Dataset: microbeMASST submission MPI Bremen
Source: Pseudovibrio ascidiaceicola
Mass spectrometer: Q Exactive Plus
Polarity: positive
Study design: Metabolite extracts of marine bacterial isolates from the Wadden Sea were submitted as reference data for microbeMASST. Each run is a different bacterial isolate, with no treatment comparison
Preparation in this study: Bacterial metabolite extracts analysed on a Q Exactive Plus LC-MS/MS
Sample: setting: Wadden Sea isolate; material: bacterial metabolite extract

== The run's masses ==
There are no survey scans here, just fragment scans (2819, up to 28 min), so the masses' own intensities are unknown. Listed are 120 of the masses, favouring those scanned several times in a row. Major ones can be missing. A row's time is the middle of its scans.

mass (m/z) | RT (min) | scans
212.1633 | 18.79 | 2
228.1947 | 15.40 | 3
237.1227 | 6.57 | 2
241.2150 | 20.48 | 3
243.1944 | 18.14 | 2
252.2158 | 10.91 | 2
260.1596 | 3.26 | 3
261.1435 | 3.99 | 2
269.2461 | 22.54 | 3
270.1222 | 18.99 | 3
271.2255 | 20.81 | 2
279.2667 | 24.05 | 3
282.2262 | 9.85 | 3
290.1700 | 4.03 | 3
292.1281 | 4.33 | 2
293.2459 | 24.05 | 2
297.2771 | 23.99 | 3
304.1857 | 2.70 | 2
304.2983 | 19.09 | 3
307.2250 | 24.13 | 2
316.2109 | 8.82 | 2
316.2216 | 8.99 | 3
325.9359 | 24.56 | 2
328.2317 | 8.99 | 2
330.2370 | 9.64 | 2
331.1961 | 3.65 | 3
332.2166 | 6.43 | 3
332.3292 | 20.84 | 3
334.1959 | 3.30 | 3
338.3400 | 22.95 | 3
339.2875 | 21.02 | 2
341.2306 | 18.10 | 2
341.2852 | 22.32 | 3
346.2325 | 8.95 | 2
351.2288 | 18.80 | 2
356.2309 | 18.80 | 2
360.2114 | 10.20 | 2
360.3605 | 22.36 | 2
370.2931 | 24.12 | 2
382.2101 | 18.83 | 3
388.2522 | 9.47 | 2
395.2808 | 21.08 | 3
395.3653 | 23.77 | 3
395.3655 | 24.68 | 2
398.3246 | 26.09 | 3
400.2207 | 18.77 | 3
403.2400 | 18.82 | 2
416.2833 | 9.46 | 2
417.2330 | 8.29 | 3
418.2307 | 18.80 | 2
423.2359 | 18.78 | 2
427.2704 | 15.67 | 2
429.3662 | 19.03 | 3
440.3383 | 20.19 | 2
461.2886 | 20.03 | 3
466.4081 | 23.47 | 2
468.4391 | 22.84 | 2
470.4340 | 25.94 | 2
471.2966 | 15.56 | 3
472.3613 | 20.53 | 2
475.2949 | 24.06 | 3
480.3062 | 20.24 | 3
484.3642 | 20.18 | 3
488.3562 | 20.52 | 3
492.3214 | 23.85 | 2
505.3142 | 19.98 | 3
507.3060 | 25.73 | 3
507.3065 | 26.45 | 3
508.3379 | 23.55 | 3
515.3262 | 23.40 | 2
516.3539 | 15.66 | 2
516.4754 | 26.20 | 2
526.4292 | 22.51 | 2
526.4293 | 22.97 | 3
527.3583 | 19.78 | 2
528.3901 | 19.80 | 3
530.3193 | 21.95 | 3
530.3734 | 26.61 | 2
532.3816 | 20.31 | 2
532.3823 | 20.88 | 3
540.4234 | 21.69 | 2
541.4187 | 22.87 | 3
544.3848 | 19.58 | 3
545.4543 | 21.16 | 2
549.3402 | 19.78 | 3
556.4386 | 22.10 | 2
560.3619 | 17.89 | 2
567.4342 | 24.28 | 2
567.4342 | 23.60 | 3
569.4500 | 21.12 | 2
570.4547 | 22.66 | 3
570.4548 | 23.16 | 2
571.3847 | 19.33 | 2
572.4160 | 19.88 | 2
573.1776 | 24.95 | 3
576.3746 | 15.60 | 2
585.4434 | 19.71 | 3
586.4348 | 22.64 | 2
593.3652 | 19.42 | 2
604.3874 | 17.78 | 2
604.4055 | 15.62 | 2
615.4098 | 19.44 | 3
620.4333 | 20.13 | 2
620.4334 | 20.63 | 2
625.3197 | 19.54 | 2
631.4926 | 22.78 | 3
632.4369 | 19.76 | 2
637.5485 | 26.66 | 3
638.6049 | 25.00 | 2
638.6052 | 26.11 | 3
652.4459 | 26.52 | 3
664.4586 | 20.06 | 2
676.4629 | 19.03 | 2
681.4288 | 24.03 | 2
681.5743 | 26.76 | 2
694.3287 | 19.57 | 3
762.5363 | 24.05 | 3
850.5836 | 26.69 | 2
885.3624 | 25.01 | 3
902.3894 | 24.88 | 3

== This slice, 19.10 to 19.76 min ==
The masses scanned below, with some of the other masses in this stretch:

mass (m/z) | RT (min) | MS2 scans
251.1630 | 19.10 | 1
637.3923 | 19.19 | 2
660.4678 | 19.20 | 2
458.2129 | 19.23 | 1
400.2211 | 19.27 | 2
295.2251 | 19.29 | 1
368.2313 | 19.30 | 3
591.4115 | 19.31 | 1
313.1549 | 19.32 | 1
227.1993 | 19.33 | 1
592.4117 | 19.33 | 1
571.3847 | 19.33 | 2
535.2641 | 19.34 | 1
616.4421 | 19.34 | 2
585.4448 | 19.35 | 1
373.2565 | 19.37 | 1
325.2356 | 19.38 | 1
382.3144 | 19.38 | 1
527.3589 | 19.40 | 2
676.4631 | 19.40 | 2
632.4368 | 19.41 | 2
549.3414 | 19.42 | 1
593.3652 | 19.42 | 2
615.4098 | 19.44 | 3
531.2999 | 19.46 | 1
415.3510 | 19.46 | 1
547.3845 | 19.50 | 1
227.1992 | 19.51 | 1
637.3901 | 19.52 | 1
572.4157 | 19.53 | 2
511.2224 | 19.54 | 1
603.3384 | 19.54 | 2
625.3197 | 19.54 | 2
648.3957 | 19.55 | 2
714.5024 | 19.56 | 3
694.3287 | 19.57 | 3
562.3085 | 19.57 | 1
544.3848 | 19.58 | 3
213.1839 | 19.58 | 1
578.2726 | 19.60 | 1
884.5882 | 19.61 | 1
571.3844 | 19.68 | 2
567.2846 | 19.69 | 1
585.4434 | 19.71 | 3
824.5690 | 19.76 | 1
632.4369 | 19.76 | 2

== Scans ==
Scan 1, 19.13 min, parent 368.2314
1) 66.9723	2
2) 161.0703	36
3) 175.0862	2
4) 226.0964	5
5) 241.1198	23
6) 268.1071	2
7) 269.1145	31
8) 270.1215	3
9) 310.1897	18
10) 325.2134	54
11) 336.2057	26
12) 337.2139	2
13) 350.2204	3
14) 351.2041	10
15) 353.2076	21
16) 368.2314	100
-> The ion is C22H30N3O2+. Confidence 0.99.
Assigned peaks: 368.2314 = C22H30N3O2+ precursor; 336.2057 = C21H26N3O+ (loss of CH4O); 325.2134 = C20H27N3O+•; 310.1897 = C19H24N3O+ (loss of C3H6O); 269.1145 = C15H15N3O2+•; 241.1198 = C14H15N3O+•; 226.0964 = C13H12N3O+; 161.0703 = C9H9N2O+

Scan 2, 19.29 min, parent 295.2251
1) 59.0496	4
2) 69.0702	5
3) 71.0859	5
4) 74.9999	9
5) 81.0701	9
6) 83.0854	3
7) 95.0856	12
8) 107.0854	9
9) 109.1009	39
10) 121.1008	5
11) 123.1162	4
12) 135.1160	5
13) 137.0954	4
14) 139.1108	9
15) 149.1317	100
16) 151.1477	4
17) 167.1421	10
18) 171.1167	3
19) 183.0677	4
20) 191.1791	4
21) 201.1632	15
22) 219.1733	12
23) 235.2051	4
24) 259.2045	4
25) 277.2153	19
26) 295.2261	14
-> The ion is C18H31O3+. Confidence 1.00.
Assigned peaks: 295.2261 = C18H31O3+ precursor; 277.2153 = C18H29O2+ (loss of H2O); 219.1733 = C15H23O+ (loss of C3H8O2); 201.1632 = C15H21+; 167.1421 = C11H19O+; 149.1317 = C11H17+; 139.1108 = C9H15O+; 137.0954 = C9H13O+; 135.1160 = C10H15+; 121.1008 = C9H13+; 109.1009 = C8H13+; 107.0854 = C8H11+; 95.0856 = C7H11+; 81.0701 = C6H9+; 71.0859 = C5H11+; 69.0702 = C5H9+; 59.0496 = C3H7O+

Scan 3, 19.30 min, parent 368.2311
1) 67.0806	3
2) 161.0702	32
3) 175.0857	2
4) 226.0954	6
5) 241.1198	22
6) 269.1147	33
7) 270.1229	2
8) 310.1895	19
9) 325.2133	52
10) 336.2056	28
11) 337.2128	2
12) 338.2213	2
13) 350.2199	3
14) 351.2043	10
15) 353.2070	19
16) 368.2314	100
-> Likely formula C22H29N3O2 ([M+H]+, ion C22H30N3O2+). Confidence 0.93.
Assigned peaks: 368.2314 = C22H30N3O2+ precursor; 336.2056 = C21H26N3O+ (loss of CH4O); 325.2133 = C20H27N3O+•; 310.1895 = C19H24N3O+ (loss of C3H6O); 269.1147 = C15H15N3O2+•; 241.1198 = C14H15N3O+•; 161.0702 = C9H9N2O+
Ranked candidates for C22H29N3O2 [M+H]+: CCCCCCCc1c(C)[nH]c(C=C2N=C(c3ccc[nH]3)C=C2O)c1OC (in silico): 14%; CCCCCCCc1c(C)[nH]c(C=C2N=C(c3ccc[nH]3)C=C2OC)c1O (in silico): 3%; something else: 83%

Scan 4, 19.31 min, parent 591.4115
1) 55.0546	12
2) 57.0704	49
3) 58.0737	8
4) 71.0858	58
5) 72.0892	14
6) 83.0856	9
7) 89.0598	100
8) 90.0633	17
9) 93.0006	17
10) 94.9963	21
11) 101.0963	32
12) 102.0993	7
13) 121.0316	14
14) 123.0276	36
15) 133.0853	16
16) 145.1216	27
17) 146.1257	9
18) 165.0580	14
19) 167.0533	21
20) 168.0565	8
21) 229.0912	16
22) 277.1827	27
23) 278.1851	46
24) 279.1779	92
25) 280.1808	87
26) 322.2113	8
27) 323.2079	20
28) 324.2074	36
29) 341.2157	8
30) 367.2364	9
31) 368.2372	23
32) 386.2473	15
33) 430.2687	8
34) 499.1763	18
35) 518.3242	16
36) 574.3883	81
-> Low-mass fragments fit 133.0853 C6H13O3+, 101.0963 C6H13O+, 89.0598 C4H9O2+, 83.0856 C6H11+, 71.0858 C5H11+, 57.0704 C4H9+, 55.0546 C4H7+. Often a marker: 133.0853 (polyethylene glycol unit), 89.0598 (polyethylene glycol unit); isomers are possible. Ranked ion formulas (unconfirmed): C29H59N4O6S+, score 0.10.

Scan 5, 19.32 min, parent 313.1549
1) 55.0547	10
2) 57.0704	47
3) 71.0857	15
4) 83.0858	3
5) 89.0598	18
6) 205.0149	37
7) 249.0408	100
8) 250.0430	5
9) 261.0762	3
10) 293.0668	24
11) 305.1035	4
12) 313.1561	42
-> Low-mass fragments fit 89.0598 C4H9O2+, 71.0857 C5H11+, 55.0547 C4H7+. Often a marker: 89.0598 (polyethylene glycol unit); isomers are possible.

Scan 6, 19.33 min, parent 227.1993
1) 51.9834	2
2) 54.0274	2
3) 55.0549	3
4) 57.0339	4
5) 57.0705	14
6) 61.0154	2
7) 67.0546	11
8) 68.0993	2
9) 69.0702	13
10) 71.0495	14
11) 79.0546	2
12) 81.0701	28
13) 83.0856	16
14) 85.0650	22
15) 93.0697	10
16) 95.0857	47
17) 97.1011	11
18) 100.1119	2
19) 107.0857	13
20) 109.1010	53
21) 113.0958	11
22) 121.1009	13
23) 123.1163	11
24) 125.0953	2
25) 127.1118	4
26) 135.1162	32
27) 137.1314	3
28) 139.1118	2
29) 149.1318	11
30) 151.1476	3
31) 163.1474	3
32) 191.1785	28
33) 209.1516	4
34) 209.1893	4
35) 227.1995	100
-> Likely formula C14H26O2 ([M+H]+, ion C14H27O2+). Confidence 0.88.
Assigned peaks: 227.1995 = C14H27O2+ precursor; 209.1893 = C14H25O+ (loss of H2O); 191.1785 = C14H23+ (loss of 2 H2O); 163.1474 = C12H19+; 151.1476 = C11H19+ (loss of C3H8O2); 149.1318 = C11H17+; 137.1314 = C10H17+ (loss of C4H10O2); 127.1118 = C8H15O+; 125.0953 = C8H13O+; 123.1163 = C9H15+; 121.1009 = C9H13+; 113.0958 = C7H13O+; 109.1010 = C8H13+; 107.0857 = C8H11+; 97.1011 = C7H13+; 95.0857 = C7H11+; 93.0697 = C7H9+; 85.0650 = C5H9O+; 83.0856 = C6H11+; 81.0701 = C6H9+; 79.0546 = C6H7+; 71.0495 = C4H7O+; 69.0702 = C5H9+; 67.0546 = C5H7+; 57.0705 = C4H9+; 57.0339 = C3H5O+; 55.0549 = C4H7+
Ranked candidates for C14H26O2 [M+H]+: oxacyclopentadecan-8-one, O=C1CCCCCCCOCCCCCC1: 6%; 14-hydroxytetradec-9-en-2-one, CC(=O)CCCCCCC=CCCCCO: 5%; tetradeca-5,9-diene-1,14-diol, OCCCCC=CCCC=CCCCCO: 4%; something else: 85%

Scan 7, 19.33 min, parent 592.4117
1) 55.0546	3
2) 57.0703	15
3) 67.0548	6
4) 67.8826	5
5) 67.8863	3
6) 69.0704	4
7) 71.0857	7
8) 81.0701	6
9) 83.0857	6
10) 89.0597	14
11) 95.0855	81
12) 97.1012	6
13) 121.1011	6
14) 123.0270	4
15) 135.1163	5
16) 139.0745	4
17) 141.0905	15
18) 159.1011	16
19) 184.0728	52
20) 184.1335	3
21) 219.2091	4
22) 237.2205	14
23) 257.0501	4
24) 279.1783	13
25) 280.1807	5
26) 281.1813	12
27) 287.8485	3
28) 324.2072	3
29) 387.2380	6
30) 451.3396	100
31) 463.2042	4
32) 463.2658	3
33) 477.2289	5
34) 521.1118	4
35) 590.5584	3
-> Low-mass fragments fit 159.1011 C8H15O3+, 141.0905 C8H13O2+, 135.1163 C10H15+, 121.1011 C9H13+, 97.1012 C7H13+, 95.0855 C7H11+, 89.0597 C4H9O2+, 83.0857 C6H11+, 81.0701 C6H9+, 71.0857 C5H11+, 57.0703 C4H9+.

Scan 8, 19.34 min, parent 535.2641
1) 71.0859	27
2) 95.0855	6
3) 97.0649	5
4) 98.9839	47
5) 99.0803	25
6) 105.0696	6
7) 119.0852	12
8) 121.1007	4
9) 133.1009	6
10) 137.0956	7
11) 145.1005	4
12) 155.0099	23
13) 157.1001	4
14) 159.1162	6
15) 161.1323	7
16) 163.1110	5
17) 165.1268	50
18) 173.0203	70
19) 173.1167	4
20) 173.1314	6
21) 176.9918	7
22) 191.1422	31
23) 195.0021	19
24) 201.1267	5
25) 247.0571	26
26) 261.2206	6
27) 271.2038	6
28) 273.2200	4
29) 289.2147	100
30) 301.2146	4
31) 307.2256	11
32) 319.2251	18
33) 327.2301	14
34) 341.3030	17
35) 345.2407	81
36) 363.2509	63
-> Low-mass fragments fit 173.1314 C13H17+, 165.1268 C11H17O+, 161.1323 C12H17+, 159.1162 C12H15+, 137.0956 C9H13O+, 133.1009 C10H13+, 119.0852 C9H11+, 105.0696 C8H9+, 99.0803 C6H11O+, 97.0649 C6H9O+, 95.0855 C7H11+, 71.0859 C5H11+. Ranked ion formulas (unconfirmed): C25H44O10P+, score 0.44.

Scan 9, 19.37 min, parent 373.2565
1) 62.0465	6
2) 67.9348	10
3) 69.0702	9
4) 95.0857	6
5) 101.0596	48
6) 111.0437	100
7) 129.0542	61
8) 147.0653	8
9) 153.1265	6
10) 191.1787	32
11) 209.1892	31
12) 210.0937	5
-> Likely formula C20H36O6 ([M+H]+, ion C20H37O6+). Confidence 0.91.
Assigned peaks: 209.1892 = C14H25O+; 191.1787 = C14H23+; 153.1265 = C10H17O+; 147.0653 = C6H11O4+; 129.0542 = C6H9O3+; 111.0437 = C6H7O2+; 101.0596 = C5H9O2+; 95.0857 = C7H11+; 69.0702 = C5H9+

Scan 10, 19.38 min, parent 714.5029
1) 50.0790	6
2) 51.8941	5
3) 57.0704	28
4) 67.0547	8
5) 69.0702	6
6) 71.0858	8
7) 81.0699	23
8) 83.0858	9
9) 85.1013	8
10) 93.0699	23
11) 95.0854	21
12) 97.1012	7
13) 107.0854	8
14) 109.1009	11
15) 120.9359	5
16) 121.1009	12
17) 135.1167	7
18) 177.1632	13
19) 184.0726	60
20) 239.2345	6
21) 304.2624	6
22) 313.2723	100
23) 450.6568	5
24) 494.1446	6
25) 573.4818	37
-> The ion is C39H73NO8P+. Confidence 0.99. Class: Glycerophospholipids.
Assigned peaks: 313.2723 = C19H37O3+; 304.2624 = C20H34NO+; 184.0726 = C5H15NO4P+; 177.1632 = C13H21+; 135.1167 = C10H15+; 121.1009 = C9H13+; 109.1009 = C8H13+; 107.0854 = C8H11+; 97.1012 = C7H13+; 95.0854 = C7H11+; 93.0699 = C7H9+; 85.1013 = C6H13+; 83.0858 = C6H11+; 81.0699 = C6H9+; 71.0858 = C5H11+; 69.0702 = C5H9+; 67.0547 = C5H7+; 57.0704 = C4H9+

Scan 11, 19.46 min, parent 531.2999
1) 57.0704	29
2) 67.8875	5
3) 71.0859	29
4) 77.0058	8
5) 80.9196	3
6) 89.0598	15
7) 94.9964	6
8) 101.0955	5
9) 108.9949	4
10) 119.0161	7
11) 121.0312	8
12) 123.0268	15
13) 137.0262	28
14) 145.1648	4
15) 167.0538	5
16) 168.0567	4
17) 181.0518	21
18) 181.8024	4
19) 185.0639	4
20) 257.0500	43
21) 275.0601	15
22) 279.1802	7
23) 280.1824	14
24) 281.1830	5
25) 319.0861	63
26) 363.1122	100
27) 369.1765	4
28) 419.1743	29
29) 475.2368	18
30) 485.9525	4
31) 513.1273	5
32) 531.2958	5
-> Low-mass fragments fit 101.0955 C6H13O+, 89.0598 C4H9O2+, 71.0859 C5H11+. Often a marker: 89.0598 (polyethylene glycol unit); isomers are possible.

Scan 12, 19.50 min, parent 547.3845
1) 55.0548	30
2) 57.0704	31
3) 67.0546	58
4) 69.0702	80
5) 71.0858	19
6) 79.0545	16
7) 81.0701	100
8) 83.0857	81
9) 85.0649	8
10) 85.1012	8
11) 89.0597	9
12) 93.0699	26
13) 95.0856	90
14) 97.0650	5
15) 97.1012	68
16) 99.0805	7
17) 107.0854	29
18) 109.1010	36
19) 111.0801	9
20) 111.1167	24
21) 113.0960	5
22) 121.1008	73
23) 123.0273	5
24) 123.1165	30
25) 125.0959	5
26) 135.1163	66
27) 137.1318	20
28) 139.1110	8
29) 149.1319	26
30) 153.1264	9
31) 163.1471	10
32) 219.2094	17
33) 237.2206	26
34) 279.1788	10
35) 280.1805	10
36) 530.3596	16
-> Precursor loses NH3 to 530.3596. Low-mass fragments fit 149.1319 C11H17+, 137.1318 C10H17+, 135.1163 C10H15+, 123.1165 C9H15+, 121.1008 C9H13+, 111.1167 C8H15+, 111.0801 C7H11O+, 109.1010 C8H13+, 107.0854 C8H11+, 99.0805 C6H11O+, 97.1012 C7H13+, 97.0650 C6H9O+, 95.0856 C7H11+, 93.0699 C7H9+, 89.0597 C4H9O2+, 85.1012 C6H13+, 85.0649 C5H9O+, 83.0857 C6H11+, 81.0701 C6H9+, 79.0545 C6H7+, 71.0858 C5H11+, 69.0702 C5H9+, 67.0546 C5H7+, 57.0704 C4H9+. Ranked ion formulas (unconfirmed): C30H51N4O5+, score 0.14.

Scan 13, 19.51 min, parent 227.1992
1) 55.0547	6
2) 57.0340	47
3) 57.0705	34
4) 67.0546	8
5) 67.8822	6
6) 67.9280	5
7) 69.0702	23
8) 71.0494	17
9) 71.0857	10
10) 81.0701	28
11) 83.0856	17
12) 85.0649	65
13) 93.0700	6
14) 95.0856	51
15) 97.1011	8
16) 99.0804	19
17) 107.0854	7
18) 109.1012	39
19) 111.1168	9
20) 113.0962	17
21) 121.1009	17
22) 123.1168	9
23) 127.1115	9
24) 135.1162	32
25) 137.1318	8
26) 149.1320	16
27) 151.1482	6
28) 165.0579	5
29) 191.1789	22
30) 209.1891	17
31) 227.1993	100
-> Likely formula C14H26O2 ([M+H]+, ion C14H27O2+). Confidence 0.92.
Assigned peaks: 227.1993 = C14H27O2+ precursor; 209.1891 = C14H25O+ (loss of H2O); 191.1789 = C14H23+ (loss of 2 H2O); 151.1482 = C11H19+ (loss of C3H8O2); 149.1320 = C11H17+; 137.1318 = C10H17+ (loss of C4H10O2); 127.1115 = C8H15O+; 123.1168 = C9H15+; 121.1009 = C9H13+; 113.0962 = C7H13O+; 111.1168 = C8H15+; 109.1012 = C8H13+; 107.0854 = C8H11+; 99.0804 = C6H11O+; 97.1011 = C7H13+; 95.0856 = C7H11+; 93.0700 = C7H9+; 85.0649 = C5H9O+; 83.0856 = C6H11+; 81.0701 = C6H9+; 71.0857 = C5H11+; 71.0494 = C4H7O+; 69.0702 = C5H9+; 67.0546 = C5H7+; 57.0705 = C4H9+; 57.0340 = C3H5O+; 55.0547 = C4H7+

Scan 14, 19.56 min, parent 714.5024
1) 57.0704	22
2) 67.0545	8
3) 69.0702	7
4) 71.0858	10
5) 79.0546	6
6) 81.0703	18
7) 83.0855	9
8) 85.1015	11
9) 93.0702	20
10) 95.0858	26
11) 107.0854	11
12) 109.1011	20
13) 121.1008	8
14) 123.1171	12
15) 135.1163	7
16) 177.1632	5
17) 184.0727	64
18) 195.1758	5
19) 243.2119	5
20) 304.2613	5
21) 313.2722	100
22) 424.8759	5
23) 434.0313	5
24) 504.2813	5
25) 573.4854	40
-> The ion is C39H73NO8P+. Confidence 0.99. Class: Glycerophospholipids.
Assigned peaks: 573.4854 = C37H65O4+; 313.2722 = C19H37O3+; 184.0727 = C5H15NO4P+; 177.1632 = C13H21+; 135.1163 = C10H15+; 123.1171 = C9H15+; 121.1008 = C9H13+; 109.1011 = C8H13+; 107.0854 = C8H11+; 95.0858 = C7H11+; 93.0702 = C7H9+; 85.1015 = C6H13+; 83.0855 = C6H11+; 81.0703 = C6H9+; 79.0546 = C6H7+; 71.0858 = C5H11+; 69.0702 = C5H9+; 67.0545 = C5H7+; 57.0704 = C4H9+

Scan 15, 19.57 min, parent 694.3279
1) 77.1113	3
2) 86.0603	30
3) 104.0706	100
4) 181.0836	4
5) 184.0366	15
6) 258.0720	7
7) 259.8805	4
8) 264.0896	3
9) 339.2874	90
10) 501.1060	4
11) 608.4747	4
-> Low-mass fragments fit 104.0706 C4H10NO2+, 86.0603 C4H8NO+. Ranked ion formulas (unconfirmed): C35H49N3NaO10+, score 0.25.

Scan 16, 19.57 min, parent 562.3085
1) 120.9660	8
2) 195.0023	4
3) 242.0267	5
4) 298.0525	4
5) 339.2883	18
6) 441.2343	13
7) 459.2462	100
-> Tentative composition C25H50NNaO9P+. Confidence 0.63.
Assigned peaks: 459.2462 = C21H41NaO7P+; 339.2883 = C21H39O3+; 195.0023 = C3H9NaO6P+

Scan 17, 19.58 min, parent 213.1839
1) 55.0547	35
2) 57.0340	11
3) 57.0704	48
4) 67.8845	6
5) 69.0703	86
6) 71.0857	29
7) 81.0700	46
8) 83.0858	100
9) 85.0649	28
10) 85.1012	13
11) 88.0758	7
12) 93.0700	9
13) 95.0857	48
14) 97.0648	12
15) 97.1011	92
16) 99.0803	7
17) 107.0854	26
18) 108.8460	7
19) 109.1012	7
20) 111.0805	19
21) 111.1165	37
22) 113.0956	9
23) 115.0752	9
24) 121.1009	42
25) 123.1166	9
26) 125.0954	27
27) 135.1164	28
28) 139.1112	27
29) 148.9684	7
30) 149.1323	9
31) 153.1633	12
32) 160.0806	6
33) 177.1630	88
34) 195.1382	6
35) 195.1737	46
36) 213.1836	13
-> The ion is C13H25O2+. Confidence 1.00.
Assigned peaks: 213.1836 = C13H25O2+ precursor; 195.1737 = C13H23O+ (loss of H2O); 177.1630 = C13H21+ (loss of 2 H2O); 153.1633 = C11H21+ (loss of C2H4O2); 149.1323 = C11H17+; 139.1112 = C9H15O+ (loss of C4H10O); 135.1164 = C10H15+; 125.0954 = C8H13O+ (loss of C5H12O); 123.1166 = C9H15+ (loss of C4H10O2); 115.0752 = C6H11O2+ (loss of C7H14); 113.0956 = C7H13O+; 111.1165 = C8H15+; 111.0805 = C7H11O+; 109.1012 = C8H13+; 107.0854 = C8H11+; 99.0803 = C6H11O+; 97.1011 = C7H13+; 97.0648 = C6H9O+; 95.0857 = C7H11+; 93.0700 = C7H9+; 85.1012 = C6H13+; 85.0649 = C5H9O+; 83.0858 = C6H11+; 81.0700 = C6H9+; 71.0857 = C5H11+; 69.0703 = C5H9+; 57.0704 = C4H9+; 57.0340 = C3H5O+; 55.0547 = C4H7+
Ranked candidates: 13-Hydroxytridecanoic acid, O=C(O)CCCCCCCCCCCCO as [M+H-H2O]+: 4%; delta-Tridecalactone, CCCCCCCCC1CCCC(=O)O1 as [M+H]+: 4%; 8-hydroxytridecanoic acid, CCCCCC(O)CCCCCCC(=O)O as [M+H-H2O]+: 3%; something else: 89%

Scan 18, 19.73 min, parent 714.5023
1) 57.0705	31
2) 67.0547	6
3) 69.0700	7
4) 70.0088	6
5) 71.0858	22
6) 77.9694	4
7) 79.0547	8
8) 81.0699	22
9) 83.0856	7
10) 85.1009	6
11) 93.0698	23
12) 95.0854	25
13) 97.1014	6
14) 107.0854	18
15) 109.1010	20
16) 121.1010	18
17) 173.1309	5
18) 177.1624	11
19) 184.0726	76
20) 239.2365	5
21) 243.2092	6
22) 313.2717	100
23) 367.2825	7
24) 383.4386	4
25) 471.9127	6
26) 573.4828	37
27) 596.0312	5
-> The ion is C39H73NO8P+. Confidence 0.99. Class: Glycerophospholipids.
Assigned peaks: 367.2825 = C22H39O4+; 243.2092 = C18H27+; 239.2365 = C16H31O+; 184.0726 = C5H15NO4P+; 121.1010 = C9H13+; 109.1010 = C8H13+; 107.0854 = C8H11+; 97.1014 = C7H13+; 95.0854 = C7H11+; 93.0698 = C7H9+; 85.1009 = C6H13+; 83.0856 = C6H11+; 81.0699 = C6H9+; 79.0547 = C6H7+; 71.0858 = C5H11+; 69.0700 = C5H9+; 67.0547 = C5H7+; 57.0705 = C4H9+

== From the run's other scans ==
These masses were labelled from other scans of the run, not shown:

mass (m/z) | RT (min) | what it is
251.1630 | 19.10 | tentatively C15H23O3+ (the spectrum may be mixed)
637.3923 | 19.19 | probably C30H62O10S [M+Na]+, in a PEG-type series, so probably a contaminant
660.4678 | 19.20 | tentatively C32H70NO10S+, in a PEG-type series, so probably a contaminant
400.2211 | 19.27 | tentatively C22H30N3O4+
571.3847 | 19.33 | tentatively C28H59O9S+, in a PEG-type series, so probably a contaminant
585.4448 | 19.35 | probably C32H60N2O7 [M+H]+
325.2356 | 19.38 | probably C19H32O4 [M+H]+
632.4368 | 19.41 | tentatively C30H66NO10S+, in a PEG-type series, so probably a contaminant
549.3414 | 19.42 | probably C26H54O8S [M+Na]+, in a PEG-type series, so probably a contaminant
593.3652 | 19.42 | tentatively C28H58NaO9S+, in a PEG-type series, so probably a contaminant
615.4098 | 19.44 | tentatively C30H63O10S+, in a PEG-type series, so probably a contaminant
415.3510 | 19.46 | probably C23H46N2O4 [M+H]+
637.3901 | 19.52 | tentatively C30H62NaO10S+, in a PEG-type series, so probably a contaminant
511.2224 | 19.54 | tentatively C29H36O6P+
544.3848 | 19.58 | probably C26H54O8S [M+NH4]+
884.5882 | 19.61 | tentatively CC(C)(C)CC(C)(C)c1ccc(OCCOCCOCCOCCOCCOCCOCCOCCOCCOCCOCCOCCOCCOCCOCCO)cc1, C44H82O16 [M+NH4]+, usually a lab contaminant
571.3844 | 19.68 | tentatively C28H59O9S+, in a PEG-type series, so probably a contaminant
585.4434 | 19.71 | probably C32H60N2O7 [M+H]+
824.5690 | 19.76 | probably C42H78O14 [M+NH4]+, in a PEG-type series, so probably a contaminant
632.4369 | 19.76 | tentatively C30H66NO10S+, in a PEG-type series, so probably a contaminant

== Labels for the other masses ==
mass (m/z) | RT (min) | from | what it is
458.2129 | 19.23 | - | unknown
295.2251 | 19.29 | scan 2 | C18H31O3+
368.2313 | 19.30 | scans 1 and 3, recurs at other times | probably C22H29N3O2 [M+H]+ (perhaps background, or a peak's tail)
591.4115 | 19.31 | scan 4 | unknown
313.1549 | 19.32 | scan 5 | unknown
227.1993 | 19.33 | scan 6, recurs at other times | probably C14H26O2 [M+H]+ (perhaps background, or a peak's tail)
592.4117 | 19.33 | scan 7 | unknown
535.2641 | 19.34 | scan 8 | unknown
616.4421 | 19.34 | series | probably a PEG-type polymer or detergent, one of a series 44.026 Da apart in neutral mass
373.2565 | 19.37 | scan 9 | probably C20H36O6 [M+H]+
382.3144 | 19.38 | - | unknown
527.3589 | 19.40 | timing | probably [M+H]+ of the molecule that gives 549.3414 (C26H54O8S), in a PEG-type series, so probably a contaminant
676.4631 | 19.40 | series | probably a PEG-type polymer or detergent, one of a series 44.026 Da apart in neutral mass
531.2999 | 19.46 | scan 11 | unknown
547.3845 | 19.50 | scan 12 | unknown
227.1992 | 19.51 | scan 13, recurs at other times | probably C14H26O2 [M+H]+ (perhaps background, or a peak's tail)
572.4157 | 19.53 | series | probably a PEG-type polymer or detergent, one of a series 44.026 Da apart in neutral mass
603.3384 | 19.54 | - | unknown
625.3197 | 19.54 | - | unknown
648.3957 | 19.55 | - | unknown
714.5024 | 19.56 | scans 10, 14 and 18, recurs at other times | C39H73NO8P+ (perhaps background, or a peak's tail)
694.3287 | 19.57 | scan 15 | unknown
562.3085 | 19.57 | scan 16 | tentatively C25H50NNaO9P+
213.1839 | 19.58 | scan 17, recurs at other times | C13H25O2+ (perhaps background, or a peak's tail)
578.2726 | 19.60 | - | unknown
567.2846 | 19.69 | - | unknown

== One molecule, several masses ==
- At 19.42 min, 2 masses probably come from one molecule, C26H54O8S, in a PEG-type series, so probably a contaminant: 549.3414 [M+Na]+ and 527.3589 [M+H]+.